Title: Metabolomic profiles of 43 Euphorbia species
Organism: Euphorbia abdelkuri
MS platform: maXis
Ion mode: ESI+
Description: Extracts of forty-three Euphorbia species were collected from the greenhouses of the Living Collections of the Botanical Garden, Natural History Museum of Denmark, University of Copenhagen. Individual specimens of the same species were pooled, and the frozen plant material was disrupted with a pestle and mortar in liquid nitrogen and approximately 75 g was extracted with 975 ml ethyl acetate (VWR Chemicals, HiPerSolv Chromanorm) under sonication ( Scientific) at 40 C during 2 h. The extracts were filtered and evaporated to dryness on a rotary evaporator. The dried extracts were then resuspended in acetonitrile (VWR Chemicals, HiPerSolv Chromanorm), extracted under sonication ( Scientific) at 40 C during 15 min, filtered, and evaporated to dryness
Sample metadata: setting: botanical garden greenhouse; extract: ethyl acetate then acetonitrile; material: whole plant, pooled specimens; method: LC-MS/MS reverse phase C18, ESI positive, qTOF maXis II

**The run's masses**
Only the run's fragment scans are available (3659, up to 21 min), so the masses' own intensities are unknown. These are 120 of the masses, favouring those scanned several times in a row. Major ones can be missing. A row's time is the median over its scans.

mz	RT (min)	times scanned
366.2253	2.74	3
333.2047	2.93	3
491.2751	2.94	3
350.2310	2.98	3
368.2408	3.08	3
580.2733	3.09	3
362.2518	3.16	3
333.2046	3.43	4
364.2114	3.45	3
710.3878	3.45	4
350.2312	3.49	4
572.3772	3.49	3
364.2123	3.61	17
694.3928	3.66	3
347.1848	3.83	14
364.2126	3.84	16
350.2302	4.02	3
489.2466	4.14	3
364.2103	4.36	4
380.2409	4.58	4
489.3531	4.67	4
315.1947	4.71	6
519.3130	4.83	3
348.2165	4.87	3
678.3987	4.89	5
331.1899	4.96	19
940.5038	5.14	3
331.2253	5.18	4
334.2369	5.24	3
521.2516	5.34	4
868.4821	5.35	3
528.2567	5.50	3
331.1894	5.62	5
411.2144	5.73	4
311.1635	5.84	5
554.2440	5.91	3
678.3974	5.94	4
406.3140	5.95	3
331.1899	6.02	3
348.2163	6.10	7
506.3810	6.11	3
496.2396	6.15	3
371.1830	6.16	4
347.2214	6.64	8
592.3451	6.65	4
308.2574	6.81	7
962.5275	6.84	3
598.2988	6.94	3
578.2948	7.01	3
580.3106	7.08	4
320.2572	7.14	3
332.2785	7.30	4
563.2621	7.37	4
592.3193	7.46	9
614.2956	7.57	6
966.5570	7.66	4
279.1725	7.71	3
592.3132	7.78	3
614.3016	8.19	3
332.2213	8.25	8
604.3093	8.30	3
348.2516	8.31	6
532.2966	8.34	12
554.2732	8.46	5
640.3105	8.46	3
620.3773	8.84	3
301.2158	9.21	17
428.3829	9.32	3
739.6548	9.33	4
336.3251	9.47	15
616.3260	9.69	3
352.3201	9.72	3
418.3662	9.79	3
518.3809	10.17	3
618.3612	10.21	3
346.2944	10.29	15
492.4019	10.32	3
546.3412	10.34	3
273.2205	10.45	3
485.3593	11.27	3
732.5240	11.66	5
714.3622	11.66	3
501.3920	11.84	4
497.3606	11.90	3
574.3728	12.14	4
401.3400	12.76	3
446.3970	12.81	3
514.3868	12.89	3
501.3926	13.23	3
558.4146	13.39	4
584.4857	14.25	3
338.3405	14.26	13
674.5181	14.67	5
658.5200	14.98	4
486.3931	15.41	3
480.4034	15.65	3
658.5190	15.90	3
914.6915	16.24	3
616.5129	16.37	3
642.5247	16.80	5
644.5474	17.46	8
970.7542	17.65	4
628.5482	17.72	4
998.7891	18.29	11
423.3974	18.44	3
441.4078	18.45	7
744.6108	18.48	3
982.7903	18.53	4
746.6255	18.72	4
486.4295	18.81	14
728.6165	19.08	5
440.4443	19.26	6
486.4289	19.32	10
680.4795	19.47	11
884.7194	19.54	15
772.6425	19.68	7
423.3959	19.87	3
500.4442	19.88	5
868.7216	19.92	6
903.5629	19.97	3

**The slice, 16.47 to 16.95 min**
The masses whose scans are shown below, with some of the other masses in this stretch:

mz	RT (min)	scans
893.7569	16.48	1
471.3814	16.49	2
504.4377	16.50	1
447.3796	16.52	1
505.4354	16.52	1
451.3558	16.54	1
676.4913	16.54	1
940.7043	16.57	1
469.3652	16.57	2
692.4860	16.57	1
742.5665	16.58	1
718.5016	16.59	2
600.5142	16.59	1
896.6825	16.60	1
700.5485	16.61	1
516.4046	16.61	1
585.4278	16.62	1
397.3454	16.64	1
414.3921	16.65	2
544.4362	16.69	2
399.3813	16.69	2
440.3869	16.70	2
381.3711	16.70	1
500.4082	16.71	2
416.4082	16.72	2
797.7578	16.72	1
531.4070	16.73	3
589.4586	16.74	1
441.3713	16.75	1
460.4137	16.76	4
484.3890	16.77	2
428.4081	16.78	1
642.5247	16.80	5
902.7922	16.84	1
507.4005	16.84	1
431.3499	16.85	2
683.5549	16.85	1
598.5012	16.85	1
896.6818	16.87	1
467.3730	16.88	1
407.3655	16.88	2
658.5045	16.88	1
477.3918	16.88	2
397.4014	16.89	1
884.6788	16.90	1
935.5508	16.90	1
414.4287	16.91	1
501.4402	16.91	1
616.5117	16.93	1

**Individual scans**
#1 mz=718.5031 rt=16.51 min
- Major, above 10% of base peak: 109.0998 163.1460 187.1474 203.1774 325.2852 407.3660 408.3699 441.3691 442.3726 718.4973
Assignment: Fragments with one fitting formula: 109.0998 C8H13+. Formula: undetermined. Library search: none.

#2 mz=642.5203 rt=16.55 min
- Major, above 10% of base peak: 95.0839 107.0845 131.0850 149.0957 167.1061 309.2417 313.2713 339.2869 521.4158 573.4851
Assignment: Fragments with one fitting formula: 167.1061 C10H15O2+, 149.0957 C10H13O+, 131.0850 C10H11+, 107.0845 C8H11+. Formula: undetermined. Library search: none.

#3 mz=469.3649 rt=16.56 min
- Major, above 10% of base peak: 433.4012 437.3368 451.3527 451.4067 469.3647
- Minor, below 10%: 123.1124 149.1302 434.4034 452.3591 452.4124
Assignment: Best ion formula, uncertain: C31H49O3+. This ion alone may not settle the call.

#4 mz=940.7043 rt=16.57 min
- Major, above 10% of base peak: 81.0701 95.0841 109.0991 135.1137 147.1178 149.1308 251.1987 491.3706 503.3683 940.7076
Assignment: Fragments with one fitting formula: 95.0841 C7H11+, 81.0701 C6H9+. Formula: undetermined. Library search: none.

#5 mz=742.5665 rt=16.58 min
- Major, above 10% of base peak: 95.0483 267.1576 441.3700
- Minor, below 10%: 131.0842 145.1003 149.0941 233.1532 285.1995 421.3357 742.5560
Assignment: Fragments with one fitting formula: 145.1003 C11H13+, 131.0842 C10H11+. Formula: undetermined. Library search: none.

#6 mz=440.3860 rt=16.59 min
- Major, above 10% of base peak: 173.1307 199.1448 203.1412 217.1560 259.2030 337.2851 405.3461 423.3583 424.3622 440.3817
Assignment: Best ion formula, uncertain: C30H50NO+. Estimated probability 0.50.
Peak formulas, by exact mass: 173.1307 C13H17+; 203.1412 C14H19O+; 259.2030 C18H27O+; 423.3583 C30H47O+ (NH3 lost); 440.3817 C30H50NO+ (precursor)

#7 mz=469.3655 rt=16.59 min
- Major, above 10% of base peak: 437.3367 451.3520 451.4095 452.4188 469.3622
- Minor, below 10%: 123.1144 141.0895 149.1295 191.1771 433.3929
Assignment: Best ion formula, uncertain: C31H49O3+. This ion alone may not settle the call.

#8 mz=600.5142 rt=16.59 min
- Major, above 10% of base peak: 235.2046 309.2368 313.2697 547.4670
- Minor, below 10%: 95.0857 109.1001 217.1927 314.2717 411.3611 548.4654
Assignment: Fragments with one fitting formula: 109.1001 C8H13+, 95.0857 C7H11+. Formula: undetermined. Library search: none.

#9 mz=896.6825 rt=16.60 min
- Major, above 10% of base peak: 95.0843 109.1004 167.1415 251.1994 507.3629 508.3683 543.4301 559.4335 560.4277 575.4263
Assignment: Fragments with one fitting formula: 109.1004 C8H13+, 95.0843 C7H11+. Formula: undetermined. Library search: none.

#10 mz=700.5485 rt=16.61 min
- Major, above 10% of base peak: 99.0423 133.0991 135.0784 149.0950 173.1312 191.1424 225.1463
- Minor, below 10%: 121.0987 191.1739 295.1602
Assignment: Best ion formula, uncertain: C43H74NO6+. Estimated probability 0.64.
Peak formulas, by exact mass: 149.0950 C10H13O+; 173.1312 C13H17+; 191.1424 C13H19O+; 225.1463 C13H21O3+

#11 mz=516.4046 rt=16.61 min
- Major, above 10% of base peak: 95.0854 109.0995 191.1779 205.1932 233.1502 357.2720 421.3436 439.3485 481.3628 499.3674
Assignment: Fragments with one fitting formula: 95.0854 C7H11+. Formula: undetermined. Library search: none.

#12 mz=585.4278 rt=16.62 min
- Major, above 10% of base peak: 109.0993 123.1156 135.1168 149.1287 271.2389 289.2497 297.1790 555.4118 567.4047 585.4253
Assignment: Best ion formula, uncertain: C40H57O3+.

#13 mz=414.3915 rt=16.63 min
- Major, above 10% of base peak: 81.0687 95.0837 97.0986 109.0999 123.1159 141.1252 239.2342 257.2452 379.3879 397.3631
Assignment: Likely formula C25H48O3 ([M+NH4]+, ion C25H52NO3+). Estimated probability 0.92.
Peak formulas, by exact mass: 81.0687 C6H9+; 109.0999 C8H13+; 123.1159 C9H15+; 257.2452 C16H33O2+; 397.3631 C25H49O3+ (NH3 lost)

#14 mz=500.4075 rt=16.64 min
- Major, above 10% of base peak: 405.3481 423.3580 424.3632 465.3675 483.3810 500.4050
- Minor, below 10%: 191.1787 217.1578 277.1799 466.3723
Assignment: Likely formula C32H50O3 ([M+NH4]+, ion C32H54NO3+). Estimated probability 0.97.
Peak formulas, by exact mass: 217.1578 C15H21O+; 405.3481 C30H45+; 423.3580 C30H47O+ (C2H7NO2 lost); 465.3675 C32H49O2+ (H2O + NH3 lost); 483.3810 C32H51O3+ (NH3 lost); 500.4050 C32H54NO3+ (precursor)

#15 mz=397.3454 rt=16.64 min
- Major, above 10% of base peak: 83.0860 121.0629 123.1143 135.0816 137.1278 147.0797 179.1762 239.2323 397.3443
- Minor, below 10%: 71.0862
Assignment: Formula: undetermined. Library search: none.

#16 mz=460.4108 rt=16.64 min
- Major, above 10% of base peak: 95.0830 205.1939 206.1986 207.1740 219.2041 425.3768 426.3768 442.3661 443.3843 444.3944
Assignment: Likely formula C30H50O2 ([M+NH4]+, ion C30H54NO2+). A better scan would help confirm this. Estimated probability 0.88.
Peak formulas, by exact mass: 205.1939 C15H25+; 425.3768 C30H49O+ (H2O + NH3 lost); 443.3843 C30H51O2+ (NH3 lost); 444.3944 C30H52O2+•

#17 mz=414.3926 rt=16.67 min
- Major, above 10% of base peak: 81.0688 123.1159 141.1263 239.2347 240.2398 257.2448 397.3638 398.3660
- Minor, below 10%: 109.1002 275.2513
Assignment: Likely formula C25H48O3 ([M+NH4]+, ion C25H52NO3+). Estimated probability 0.93.
Peak formulas, by exact mass: 81.0688 C6H9+; 109.1002 C8H13+; 123.1159 C9H15+; 141.1263 C9H17O+; 239.2347 C16H31O+; 257.2448 C16H33O2+; 397.3638 C25H49O3+ (NH3 lost)

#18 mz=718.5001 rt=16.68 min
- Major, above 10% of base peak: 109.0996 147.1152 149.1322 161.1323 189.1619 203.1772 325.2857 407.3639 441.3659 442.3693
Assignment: Fragments with one fitting formula: 147.1152 C11H15+. Formula: undetermined. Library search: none.

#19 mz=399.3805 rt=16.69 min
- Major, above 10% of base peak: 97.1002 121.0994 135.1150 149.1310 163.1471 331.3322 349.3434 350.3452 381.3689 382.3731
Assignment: Tentatively methyl 18-hydroxytetracosanoate, CCCCCCC(O)CCCCCCCCCCCCCCCCC(=O)OC or a related isomer (C25H50O3, [M+H]+). Estimated probability 0.52. Likely class: Fatty Acyls.
Peak formulas, by exact mass: 97.1002 C7H13+; 135.1150 C10H15+; 163.1471 C12H19+; 331.3322 C24H43+; 349.3434 C24H45O+; 381.3689 C25H49O2+ (H2O lost)

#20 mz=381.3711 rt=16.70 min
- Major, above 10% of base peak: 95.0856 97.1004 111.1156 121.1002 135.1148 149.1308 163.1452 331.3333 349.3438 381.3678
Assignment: Appears at about the same time as scan 19, and together they fit one molecule, C25H50O3, as [M+H]+ there and [M+H-H2O]+ here. Without that clue: Losses from the precursor: CH4O to 349.3438. Fragments with one fitting formula: 111.1156 C8H15+, 97.1004 C7H13+, 95.0856 C7H11+. Formula: undetermined. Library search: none.

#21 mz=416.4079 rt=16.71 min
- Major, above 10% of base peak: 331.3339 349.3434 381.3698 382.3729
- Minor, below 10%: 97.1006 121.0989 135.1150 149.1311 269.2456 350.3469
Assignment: Comes out with scan 19, and the two masses fit one molecule, C25H50O3, as [M+H]+ there and [M+NH4]+ here. Going by this scan only: Tentatively methyl 17-hydroxytetracosanoate, CCCCCCCC(O)CCCCCCCCCCCCCCCC(=O)OC or a related isomer (C25H50O3, [M+NH4]+). Estimated probability 0.50. Likely class: Fatty Acyls.
Peak formulas, by exact mass: 97.1006 C7H13+; 135.1150 C10H15+; 331.3339 C24H43+; 349.3434 C24H45O+; 381.3698 C25H49O2+ (H2O + NH3 lost)

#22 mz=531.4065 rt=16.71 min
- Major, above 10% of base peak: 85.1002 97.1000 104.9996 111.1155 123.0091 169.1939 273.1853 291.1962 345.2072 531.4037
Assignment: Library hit: CCCCCCCCCCCCOC(=O)CCSCCC(=O)OCCCCCCC(O)CCCCC; C30H58O5S; [M+H]+. Branching and double-bond position are not determined by this spectrum. Class: Carboxylic acids and derivatives.
Peak formulas, by exact mass: 85.1002 C6H13+; 97.1000 C7H13+; 104.9996 C3H5O2S+; 111.1155 C8H15+; 169.1939 C12H25+; 273.1853 C15H29O2S+; 291.1962 C15H31O3S+; 345.2072 C18H33O4S+; 531.4037 C30H59O5S+ (precursor)

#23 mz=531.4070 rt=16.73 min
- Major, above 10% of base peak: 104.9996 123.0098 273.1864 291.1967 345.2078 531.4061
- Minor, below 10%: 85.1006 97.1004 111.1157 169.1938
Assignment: C30H58O5S, [M+H]+, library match (level 2). SMILES CCCCCCCCCCCCOC(=O)CCSCCC(=O)OCCCCCCC(O)CCCCC Chain isomers are possible. Belongs to Organic acids and derivatives / Carboxylic acids and derivatives.
Peak formulas, by exact mass: 85.1006 C6H13+; 97.1004 C7H13+; 104.9996 C3H5O2S+; 111.1157 C8H15+; 123.0098 C3H7O3S+; 169.1938 C12H25+; 273.1864 C15H29O2S+; 291.1967 C15H31O3S+; 345.2078 C18H33O4S+; 531.4061 C30H59O5S+ (precursor)

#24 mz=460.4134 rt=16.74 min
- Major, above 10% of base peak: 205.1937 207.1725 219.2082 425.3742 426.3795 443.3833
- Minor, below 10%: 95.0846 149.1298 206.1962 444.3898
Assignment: Likely formula C30H50O2 ([M+NH4]+, ion C30H54NO2+). Estimated probability 0.92.
Peak formulas, by exact mass: 95.0846 C7H11+; 205.1937 C15H25+; 207.1725 C14H23O+; 219.2082 C16H27+; 425.3742 C30H49O+ (H2O + NH3 lost); 443.3833 C30H51O2+ (NH3 lost)

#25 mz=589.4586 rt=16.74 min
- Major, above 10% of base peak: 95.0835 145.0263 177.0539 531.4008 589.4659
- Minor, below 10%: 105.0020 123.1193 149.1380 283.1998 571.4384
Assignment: Best ion formula, uncertain: C40H61O3+. Estimated probability 0.54.
Peak formulas, by exact mass: 177.0539 C10H9O3+

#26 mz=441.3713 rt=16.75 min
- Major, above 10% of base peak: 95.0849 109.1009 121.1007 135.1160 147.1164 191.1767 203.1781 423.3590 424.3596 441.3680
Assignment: Ion formula C30H49O2+; adduct and structure open. Estimated probability 1.00. Likely class: Prenol lipids.
Peak formulas, by exact mass: 95.0849 C7H11+; 109.1009 C8H13+; 135.1160 C10H15+; 147.1164 C11H15+; 203.1781 C15H23+; 423.3590 C30H47O+ (H2O lost); 441.3680 C30H49O2+ (precursor)

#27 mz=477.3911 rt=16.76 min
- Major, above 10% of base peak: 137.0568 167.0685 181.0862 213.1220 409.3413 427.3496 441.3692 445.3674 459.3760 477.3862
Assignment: Losses from the precursor: 2 H2O to 441.3692. Formula: undetermined. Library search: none.

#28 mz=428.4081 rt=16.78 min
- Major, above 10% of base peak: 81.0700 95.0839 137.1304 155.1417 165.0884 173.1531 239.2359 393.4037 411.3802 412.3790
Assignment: Ion formula C26H54NO3+; adduct and structure open. Estimated probability 0.97.
Peak formulas, by exact mass: 81.0700 C6H9+; 95.0839 C7H11+; 155.1417 C10H19O+; 173.1531 C10H21O2+; 239.2359 C16H31O+; 411.3802 C26H51O3+ (NH3 lost)

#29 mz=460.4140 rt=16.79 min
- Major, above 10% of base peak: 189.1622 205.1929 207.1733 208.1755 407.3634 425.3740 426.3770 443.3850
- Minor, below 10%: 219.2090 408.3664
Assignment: Likely formula C30H50O2 ([M+NH4]+, ion C30H54NO2+). Estimated probability 0.99.
Peak formulas, by exact mass: 189.1622 C14H21+; 205.1929 C15H25+; 207.1733 C14H23O+; 219.2090 C16H27+; 407.3634 C30H47+ (2 H2O + NH3 lost); 425.3740 C30H49O+ (H2O + NH3 lost); 443.3850 C30H51O2+ (NH3 lost)

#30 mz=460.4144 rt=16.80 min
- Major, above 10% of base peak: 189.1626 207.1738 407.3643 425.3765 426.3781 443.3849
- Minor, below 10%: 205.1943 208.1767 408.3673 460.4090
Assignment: Likely formula C30H50O2 ([M+NH4]+, ion C30H54NO2+). Estimated probability 0.99.
Peak formulas, by exact mass: 189.1626 C14H21+; 205.1943 C15H25+; 207.1738 C14H23O+; 407.3643 C30H47+ (2 H2O + NH3 lost); 425.3765 C30H49O+ (H2O + NH3 lost); 443.3849 C30H51O2+ (NH3 lost); 460.4090 C30H54NO2+ (precursor)

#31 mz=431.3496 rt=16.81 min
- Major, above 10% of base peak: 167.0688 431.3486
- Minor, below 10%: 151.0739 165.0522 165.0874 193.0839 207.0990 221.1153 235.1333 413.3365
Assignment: Likely formula C28H46O3 ([M+H]+, ion C28H47O3+). Estimated probability 0.74.
Candidates for C28H46O3 [M+H]+, with the chance of each: CC(=CCC1=C(O)C(C)=C(C)C(=O)C1=O)CCCC(C)CCCC(C)CCCC(C)C (25%); CC1=C(C)C2=C(CCC(C)(CCCC(C)CCCC(C)CCCC(C)C)O2)C(=O)C1=O (19%); 2-hexadecyl-2,7,8-trimethyl-3,4-dihydrochromene-5,6-dione, CCCCCCCCCCCCCCCCC1(C)CCC2=C(O1)C(C)=C(C)C(=O)C2=O (3%); other (53%)
Peak formulas, by exact mass: 151.0739 C9H11O2+; 167.0688 C9H11O3+; 193.0839 C11H13O3+; 221.1153 C13H17O3+; 431.3486 C28H47O3+ (precursor)

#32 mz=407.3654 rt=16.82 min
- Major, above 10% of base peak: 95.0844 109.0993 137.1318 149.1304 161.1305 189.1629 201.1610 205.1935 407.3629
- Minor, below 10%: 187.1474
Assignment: Ion formula C30H47+; adduct and structure open. May be an in-source fragment. Estimated probability 0.97.
Peak formulas, by exact mass: 95.0844 C7H11+; 137.1318 C10H17+; 161.1305 C12H17+; 187.1474 C14H19+; 189.1629 C14H21+; 205.1935 C15H25+; 407.3629 C30H47+ (precursor)

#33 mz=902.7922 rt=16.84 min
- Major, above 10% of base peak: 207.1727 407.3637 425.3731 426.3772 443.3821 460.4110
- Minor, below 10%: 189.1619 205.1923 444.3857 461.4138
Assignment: Likely formula C30H50O2 ([2M+NH4]+, ion C60H104NO4+). This ion alone may not settle the call. Estimated probability 0.92.
Peak formulas, by exact mass: 189.1619 C14H21+; 207.1727 C14H23O+; 407.3637 C30H47+; 425.3731 C30H49O+; 460.4110 C30H54NO2+

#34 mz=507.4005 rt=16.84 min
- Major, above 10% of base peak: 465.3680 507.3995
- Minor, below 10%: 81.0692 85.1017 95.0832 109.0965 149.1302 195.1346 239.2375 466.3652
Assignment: Fragments with one fitting formula: 81.0692 C6H9+. Formula: undetermined. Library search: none.

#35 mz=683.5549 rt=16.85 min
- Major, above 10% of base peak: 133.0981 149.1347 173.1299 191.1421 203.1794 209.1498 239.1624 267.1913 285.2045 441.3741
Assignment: Formula: undetermined. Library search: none.

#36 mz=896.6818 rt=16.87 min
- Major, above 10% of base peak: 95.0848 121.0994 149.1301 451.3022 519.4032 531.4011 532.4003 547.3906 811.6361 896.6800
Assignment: Fragments with one fitting formula: 95.0848 C7H11+. Formula: undetermined. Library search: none.

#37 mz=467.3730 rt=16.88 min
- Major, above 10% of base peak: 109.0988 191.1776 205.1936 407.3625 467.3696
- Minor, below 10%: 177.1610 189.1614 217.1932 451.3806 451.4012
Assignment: Formula: undetermined. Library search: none.

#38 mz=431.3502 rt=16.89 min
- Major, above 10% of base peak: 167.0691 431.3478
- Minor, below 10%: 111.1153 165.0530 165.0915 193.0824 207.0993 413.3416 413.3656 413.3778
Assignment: Ion formula C28H47O3+; adduct and structure open. Estimated probability 0.93.
Peak formulas, by exact mass: 111.1153 C8H15+; 165.0530 C9H9O3+; 167.0691 C9H11O3+; 207.0993 C12H15O3+; 431.3478 C28H47O3+ (precursor)

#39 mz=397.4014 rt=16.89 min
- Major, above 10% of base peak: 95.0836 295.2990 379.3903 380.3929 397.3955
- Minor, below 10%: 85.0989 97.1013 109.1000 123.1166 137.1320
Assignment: Likely formula C26H52O2 ([M+H]+, ion C26H53O2+). Estimated probability 0.98. Likely class: Fatty Acyls.
Candidates for C26H52O2 [M+H]+, with the chance of each: CCCCCCCCCCCCCCCCCCCC(=O)CCCCCCO (in silico) (7%); CCCCCCCCCCCCCCCCCCCC(=O)CC(O)CCCC (in silico) (3%); other (90%)
Peak formulas, by exact mass: 97.1013 C7H13+; 109.1000 C8H13+; 123.1166 C9H15+; 137.1320 C10H17+; 295.2990 C20H39O+; 379.3903 C26H51O+ (H2O lost)

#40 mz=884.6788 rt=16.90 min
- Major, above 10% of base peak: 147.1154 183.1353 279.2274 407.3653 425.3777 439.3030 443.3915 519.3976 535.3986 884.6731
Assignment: Fragments with one fitting formula: 147.1154 C11H15+. Formula: undetermined. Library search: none.

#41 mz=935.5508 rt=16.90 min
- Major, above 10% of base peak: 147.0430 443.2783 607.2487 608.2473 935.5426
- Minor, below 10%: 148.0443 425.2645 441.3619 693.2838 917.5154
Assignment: Formula: undetermined. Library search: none.

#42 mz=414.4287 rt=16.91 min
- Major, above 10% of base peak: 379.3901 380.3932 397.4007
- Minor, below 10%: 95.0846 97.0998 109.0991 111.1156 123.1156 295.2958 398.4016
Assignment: Elutes with scan 39, and the two masses fit one molecule, C26H52O2, as [M+H]+ there and [M+NH4]+ here. The ion is then C26H56NO2+.
Peak formulas, by exact mass: 95.0846 C7H11+; 379.3901 C26H51O+ (H2O + NH3 lost); 397.4007 C26H53O2+ (NH3 lost)

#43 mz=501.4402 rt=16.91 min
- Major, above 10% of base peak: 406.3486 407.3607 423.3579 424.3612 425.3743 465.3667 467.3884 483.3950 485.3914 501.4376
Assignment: Candidate ion formulas, none certain: C32H57N2O2+ 0.18. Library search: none.

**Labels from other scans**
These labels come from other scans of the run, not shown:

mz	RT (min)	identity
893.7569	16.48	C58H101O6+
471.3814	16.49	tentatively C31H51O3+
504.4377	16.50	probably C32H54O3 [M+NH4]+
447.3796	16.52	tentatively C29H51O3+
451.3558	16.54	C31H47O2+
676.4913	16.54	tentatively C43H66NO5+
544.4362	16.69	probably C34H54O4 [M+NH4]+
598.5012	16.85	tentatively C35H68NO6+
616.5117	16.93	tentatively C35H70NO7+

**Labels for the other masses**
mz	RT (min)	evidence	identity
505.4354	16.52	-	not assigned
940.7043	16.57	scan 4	not assigned
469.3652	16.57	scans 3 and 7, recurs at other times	tentatively C31H49O3+ (perhaps background, or a peak's tail)
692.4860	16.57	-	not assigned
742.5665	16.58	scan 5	not assigned
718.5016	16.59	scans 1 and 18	not assigned
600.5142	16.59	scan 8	not assigned
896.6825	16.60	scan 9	not assigned
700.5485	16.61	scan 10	tentatively C43H74NO6+
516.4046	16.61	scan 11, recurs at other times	not assigned (perhaps background, or a peak's tail)
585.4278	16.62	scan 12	tentatively C40H57O3+
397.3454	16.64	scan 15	not assigned
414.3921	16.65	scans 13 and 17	probably C25H48O3 [M+NH4]+
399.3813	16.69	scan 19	tentatively methyl 18-hydroxytetracosanoate or an isomer, C25H50O3 [M+H]+
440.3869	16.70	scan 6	tentatively C30H50NO+
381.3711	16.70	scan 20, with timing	probably [M+H-H2O]+ of the molecule that gives 399.3813 (tentatively methyl 18-hydroxytetracosanoate or an isomer)
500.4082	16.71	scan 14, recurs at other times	probably C32H50O3 [M+NH4]+ (perhaps background, or a peak's tail)
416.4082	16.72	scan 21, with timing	tentatively methyl 17-hydroxytetracosanoate or an isomer, C25H50O3 [M+NH4]+, though it may just be [M+NH4]+ of the molecule that gives 399.3813 (tentatively methyl 18-hydroxytetracosanoate or an isomer)
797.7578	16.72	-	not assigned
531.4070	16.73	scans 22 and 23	putatively CCCCCCCCCCCCOC(=O)CCSCCC(=O)OCCCCCCC(O)CCCCC or an isomer, C30H58O5S [M+H]+, usually a lab contaminant
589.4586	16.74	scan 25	tentatively C40H61O3+
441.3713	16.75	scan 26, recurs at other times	C30H49O2+ (perhaps background, or a peak's tail)
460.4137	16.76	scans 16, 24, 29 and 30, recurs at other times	probably C30H50O2 [M+NH4]+ (perhaps background, or a peak's tail)
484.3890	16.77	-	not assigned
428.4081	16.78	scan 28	C26H54NO3+
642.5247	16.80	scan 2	not assigned
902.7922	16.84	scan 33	probably C30H50O2 [2M+NH4]+
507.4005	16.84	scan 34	not assigned
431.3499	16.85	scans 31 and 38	probably C28H46O3 [M+H]+
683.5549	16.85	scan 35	not assigned
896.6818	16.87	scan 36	not assigned
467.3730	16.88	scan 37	not assigned
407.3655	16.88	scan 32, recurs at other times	C30H47+ (perhaps background, or a peak's tail)
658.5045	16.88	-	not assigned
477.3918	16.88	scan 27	not assigned
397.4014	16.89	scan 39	probably C26H52O2 [M+H]+
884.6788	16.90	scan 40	not assigned
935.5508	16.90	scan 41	not assigned
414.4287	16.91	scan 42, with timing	probably [M+NH4]+ of the molecule that gives 397.4014 (C26H52O2)
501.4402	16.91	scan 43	not assigned

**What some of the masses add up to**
- At 16.69 min, 2 masses probably come from one molecule, tentatively methyl 18-hydroxytetracosanoate or an isomer (C25H50O3): 399.3813 [M+H]+ and 381.3711 [M+H-H2O]+.
- At 16.89 min, 2 masses probably come from one molecule, C26H52O2: 397.4014 [M+H]+ and 414.4287 [M+NH4]+.